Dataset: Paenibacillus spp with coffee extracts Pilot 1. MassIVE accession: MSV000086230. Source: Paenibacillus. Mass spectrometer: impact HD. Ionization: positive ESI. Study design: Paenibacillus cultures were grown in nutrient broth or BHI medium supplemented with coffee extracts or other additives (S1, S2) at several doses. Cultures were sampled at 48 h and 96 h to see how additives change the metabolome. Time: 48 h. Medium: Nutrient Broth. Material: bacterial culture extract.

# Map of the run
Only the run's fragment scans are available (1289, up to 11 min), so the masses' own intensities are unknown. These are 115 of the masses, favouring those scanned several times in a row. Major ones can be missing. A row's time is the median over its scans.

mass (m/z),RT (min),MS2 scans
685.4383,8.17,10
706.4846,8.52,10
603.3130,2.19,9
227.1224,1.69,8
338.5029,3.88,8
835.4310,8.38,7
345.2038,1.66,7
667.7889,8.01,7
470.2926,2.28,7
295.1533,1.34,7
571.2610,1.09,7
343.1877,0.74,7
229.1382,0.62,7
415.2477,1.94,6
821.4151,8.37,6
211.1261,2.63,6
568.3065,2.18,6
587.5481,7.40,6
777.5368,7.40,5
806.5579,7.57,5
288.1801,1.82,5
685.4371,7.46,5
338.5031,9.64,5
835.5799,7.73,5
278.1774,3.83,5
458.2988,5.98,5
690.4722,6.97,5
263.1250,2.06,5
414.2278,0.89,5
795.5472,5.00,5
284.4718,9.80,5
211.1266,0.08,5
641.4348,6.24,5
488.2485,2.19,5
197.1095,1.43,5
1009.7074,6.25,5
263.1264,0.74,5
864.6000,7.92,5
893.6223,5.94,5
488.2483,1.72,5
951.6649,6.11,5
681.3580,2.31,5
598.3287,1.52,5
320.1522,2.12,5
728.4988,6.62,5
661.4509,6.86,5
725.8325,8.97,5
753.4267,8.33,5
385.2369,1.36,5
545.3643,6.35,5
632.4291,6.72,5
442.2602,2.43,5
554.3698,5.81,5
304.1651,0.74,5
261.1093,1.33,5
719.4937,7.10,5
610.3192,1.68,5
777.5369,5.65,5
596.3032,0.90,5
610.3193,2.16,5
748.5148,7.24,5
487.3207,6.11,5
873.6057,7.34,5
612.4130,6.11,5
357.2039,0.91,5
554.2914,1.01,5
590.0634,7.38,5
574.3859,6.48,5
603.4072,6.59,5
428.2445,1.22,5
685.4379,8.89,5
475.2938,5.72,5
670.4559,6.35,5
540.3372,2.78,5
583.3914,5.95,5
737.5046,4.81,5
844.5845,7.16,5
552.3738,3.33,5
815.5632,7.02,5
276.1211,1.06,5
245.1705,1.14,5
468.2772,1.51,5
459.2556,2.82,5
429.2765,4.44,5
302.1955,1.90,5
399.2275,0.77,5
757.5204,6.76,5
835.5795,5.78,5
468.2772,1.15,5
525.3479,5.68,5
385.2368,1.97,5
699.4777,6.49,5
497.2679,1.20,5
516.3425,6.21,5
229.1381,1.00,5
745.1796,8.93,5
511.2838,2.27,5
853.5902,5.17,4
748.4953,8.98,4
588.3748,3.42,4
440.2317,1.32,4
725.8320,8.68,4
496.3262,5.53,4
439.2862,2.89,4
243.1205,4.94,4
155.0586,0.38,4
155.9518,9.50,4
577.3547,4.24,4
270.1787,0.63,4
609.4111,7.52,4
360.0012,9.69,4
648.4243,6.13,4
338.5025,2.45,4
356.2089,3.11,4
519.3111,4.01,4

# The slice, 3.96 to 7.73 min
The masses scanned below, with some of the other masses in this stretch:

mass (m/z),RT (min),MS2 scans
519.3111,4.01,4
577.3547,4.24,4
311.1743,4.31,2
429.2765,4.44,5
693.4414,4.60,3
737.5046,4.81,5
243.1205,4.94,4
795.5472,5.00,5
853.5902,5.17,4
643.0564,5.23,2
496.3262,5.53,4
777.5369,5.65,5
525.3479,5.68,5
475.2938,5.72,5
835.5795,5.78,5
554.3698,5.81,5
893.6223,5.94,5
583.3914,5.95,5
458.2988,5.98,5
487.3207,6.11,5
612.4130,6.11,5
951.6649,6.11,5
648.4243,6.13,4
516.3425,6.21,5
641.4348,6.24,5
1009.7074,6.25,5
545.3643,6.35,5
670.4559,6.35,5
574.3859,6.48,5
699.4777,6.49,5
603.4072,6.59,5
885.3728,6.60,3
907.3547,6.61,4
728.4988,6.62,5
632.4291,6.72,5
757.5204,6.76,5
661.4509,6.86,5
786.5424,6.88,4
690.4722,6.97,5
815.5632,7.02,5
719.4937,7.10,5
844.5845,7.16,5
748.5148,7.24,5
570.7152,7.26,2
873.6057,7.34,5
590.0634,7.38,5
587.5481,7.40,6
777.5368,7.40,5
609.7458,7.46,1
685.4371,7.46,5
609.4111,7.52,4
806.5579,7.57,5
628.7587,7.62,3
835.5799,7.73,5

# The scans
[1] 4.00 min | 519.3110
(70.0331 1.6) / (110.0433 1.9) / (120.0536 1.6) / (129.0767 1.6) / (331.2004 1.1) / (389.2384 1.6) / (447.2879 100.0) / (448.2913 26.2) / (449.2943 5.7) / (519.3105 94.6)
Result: Likely formula C31H44O5 ([M+Na]+, ion C31H44NaO5+). This scan alone may not settle the call.

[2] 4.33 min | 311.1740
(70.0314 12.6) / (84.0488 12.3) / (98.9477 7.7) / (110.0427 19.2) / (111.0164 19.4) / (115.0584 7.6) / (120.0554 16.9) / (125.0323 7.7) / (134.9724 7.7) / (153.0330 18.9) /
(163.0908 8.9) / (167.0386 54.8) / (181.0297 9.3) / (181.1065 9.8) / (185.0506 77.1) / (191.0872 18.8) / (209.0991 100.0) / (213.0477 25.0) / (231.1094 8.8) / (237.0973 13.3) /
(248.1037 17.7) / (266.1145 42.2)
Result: Losses from the precursor: C2H7N to 266.1145. Low-mass fragments fit 120.0554 C6H6N3+. Formula: undetermined. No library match.

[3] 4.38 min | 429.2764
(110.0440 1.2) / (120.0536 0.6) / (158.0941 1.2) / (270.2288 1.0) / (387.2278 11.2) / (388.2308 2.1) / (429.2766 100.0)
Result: Best ion formula, uncertain: C25H37N2O4+.
Peaks:
- 110.0440 = C2H8NO4+
- 387.2278 = C22H31N2O4+ (C3H6 lost)
- 429.2766 = C25H37N2O4+ precursor

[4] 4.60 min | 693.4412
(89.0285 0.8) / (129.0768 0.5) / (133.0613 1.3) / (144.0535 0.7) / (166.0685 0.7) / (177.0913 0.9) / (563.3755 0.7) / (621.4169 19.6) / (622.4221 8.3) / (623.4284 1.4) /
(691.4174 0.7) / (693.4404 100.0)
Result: Best ion formula, uncertain: C33H66NaO13+.
Ranked candidates for C33H66O13 [M+Na]+:
- CC(O)COC(C)COC(C)COC(C)COC(C)COC(C)COC(C)COC(C)COC(C)COC(C)COCCC(=O)O: 0.49
- something else: 0.51
Peaks:
- 177.0913 = C11H13O2+
- 621.4169 = C30H62NaO11+ (C3H4O2 lost)
- 693.4404 = C33H66NaO13+ precursor

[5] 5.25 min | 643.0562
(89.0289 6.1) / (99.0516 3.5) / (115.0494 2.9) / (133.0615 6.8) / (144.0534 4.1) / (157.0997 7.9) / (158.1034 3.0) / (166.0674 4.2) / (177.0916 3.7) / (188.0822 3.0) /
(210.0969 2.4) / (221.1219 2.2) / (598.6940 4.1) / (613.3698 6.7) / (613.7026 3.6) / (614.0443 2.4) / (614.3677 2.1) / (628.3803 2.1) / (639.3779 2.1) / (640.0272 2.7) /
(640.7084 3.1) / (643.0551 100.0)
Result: Low-mass fragments fit 115.0494 C4H7N2O2+. Formula: undetermined. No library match.

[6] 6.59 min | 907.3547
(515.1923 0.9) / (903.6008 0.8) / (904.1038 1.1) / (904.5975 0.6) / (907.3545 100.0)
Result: Best ion formula, uncertain: C42H60NaO20+. This scan alone may not settle the call.

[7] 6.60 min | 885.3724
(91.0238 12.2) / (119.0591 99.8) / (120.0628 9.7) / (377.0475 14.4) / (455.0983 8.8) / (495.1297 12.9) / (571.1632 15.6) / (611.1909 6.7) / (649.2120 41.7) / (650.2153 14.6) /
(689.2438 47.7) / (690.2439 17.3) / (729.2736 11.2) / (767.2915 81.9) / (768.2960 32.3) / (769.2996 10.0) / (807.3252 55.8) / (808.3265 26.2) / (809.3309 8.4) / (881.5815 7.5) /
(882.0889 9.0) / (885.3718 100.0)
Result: Best ion formula, uncertain: C42H61O20+. This ion alone may not settle the call.

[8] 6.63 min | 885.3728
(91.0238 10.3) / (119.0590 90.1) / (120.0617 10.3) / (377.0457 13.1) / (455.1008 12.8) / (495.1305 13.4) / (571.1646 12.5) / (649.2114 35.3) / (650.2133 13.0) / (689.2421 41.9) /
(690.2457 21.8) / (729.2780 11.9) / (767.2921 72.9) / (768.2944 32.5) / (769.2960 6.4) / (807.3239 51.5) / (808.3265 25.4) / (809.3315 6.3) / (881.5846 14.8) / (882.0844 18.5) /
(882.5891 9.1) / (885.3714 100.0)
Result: Best ion formula, uncertain: C42H61O20+. This ion alone may not settle the call.

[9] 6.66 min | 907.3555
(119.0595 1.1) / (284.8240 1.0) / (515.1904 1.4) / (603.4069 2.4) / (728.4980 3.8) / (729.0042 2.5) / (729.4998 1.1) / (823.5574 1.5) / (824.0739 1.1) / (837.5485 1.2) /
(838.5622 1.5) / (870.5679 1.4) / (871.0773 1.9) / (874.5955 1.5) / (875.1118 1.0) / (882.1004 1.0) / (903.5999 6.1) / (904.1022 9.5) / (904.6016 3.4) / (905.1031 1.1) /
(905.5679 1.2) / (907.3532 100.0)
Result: Best ion formula, uncertain: C42H60NaO20+. This scan alone may not settle the call.

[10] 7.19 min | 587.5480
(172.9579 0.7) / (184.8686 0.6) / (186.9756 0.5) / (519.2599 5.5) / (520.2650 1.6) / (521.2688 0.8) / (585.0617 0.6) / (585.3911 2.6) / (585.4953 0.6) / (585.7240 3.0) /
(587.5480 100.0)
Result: Reads as inorganic or metal-containing ion. This scan alone may not settle the call.

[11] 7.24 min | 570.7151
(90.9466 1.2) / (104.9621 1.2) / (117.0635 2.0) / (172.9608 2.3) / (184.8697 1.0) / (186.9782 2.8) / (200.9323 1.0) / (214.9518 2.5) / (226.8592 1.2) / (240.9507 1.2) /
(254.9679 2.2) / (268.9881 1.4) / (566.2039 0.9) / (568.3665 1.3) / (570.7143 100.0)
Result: Reads as inorganic or metal-containing ion.

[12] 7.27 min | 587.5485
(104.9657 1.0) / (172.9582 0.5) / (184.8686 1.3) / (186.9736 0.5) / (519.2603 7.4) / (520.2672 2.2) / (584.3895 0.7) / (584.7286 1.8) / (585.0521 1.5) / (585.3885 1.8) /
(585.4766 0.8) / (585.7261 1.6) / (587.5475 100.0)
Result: Reads as inorganic or metal-containing ion. This scan alone may not settle the call.

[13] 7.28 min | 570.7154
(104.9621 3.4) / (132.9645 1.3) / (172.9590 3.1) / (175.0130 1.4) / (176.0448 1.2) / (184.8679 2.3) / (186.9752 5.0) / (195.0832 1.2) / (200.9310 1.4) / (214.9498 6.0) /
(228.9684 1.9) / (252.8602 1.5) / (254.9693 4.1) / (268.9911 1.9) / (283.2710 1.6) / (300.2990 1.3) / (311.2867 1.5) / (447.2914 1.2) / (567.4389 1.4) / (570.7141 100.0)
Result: Reads as inorganic or metal-containing ion.

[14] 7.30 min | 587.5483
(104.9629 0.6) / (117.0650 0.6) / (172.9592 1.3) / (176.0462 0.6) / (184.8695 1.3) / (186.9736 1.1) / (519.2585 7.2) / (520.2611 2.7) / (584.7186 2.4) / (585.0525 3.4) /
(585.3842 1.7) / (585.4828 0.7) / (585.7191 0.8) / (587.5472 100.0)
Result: Reads as inorganic or metal-containing ion. This scan alone may not settle the call.

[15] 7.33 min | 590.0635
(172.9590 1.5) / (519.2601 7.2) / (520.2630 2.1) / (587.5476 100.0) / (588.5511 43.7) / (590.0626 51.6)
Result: Reads as inorganic or metal-containing ion.

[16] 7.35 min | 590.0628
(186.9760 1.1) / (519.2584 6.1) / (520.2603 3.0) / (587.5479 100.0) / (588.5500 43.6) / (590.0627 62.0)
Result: Reads as inorganic or metal-containing ion.

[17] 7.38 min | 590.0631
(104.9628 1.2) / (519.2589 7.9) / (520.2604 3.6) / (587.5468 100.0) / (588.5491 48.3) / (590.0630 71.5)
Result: Reads as inorganic or metal-containing ion.

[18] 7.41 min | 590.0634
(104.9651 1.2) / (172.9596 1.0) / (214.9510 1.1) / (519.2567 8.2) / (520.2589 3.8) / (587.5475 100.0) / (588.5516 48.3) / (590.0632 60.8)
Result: Reads as inorganic or metal-containing ion.

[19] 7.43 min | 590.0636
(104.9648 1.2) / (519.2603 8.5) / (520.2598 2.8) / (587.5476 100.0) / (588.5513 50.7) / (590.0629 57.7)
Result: Reads as inorganic or metal-containing ion.

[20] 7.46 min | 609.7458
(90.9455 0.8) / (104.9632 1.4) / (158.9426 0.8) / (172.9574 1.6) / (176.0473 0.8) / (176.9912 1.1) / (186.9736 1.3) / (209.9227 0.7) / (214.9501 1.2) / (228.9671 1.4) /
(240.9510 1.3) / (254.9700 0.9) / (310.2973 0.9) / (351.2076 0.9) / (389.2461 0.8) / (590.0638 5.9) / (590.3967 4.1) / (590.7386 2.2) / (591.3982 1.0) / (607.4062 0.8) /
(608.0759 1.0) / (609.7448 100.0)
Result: Reads as inorganic or metal-containing ion. This scan alone may not settle the call.

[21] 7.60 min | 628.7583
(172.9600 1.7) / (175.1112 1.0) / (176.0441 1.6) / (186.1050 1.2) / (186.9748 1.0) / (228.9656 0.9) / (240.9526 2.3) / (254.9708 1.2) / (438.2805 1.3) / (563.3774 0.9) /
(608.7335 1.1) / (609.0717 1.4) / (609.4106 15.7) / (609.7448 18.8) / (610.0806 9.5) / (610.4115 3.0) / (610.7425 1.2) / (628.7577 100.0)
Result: Reads as inorganic or metal-containing ion. This scan alone may not settle the call.

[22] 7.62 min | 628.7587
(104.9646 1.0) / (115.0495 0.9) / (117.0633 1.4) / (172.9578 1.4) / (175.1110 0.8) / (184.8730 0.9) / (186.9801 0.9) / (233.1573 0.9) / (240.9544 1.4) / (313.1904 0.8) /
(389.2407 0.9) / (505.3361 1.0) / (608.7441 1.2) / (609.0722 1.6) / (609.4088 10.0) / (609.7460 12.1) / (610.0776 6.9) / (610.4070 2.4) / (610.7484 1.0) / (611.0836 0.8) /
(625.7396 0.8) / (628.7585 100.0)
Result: Reads as inorganic or metal-containing ion. This scan alone may not settle the call.

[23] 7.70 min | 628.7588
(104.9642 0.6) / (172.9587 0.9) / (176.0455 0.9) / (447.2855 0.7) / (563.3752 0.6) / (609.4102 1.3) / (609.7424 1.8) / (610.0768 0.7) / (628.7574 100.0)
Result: Reads as inorganic or metal-containing ion. This scan alone may not settle the call.

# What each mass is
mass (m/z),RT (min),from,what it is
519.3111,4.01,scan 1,probably C31H44O5 [M+Na]+
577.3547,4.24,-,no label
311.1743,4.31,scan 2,no label
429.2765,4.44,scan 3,tentatively C25H37N2O4+
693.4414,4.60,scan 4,tentatively C33H66NaO13+
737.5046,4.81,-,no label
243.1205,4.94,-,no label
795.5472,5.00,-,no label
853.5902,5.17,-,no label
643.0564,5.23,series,"probably an ethoxylated polymer, in a series 44.026 Da apart in neutral mass"
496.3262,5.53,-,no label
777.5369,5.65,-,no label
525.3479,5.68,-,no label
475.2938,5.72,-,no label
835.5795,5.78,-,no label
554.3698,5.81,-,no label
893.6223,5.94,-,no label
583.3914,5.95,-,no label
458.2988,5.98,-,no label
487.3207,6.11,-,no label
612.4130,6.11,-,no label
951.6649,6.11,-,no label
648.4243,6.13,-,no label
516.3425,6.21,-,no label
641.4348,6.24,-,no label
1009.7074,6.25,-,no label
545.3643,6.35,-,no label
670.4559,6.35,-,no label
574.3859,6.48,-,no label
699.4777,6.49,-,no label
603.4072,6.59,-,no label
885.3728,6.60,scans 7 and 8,tentatively C42H61O20+
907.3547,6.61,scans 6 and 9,tentatively C42H60NaO20+
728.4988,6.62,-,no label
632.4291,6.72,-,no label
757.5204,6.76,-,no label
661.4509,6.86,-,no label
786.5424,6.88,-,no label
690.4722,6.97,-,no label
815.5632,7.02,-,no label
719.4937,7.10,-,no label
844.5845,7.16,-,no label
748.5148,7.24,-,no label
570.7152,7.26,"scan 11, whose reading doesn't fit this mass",no label
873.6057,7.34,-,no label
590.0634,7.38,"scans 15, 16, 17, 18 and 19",probably an inorganic or metal-containing ion
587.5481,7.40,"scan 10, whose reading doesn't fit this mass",no label
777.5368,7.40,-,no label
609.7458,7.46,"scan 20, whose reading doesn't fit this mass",no label
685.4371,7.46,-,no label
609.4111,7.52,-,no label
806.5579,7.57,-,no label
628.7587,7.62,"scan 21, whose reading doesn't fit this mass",no label
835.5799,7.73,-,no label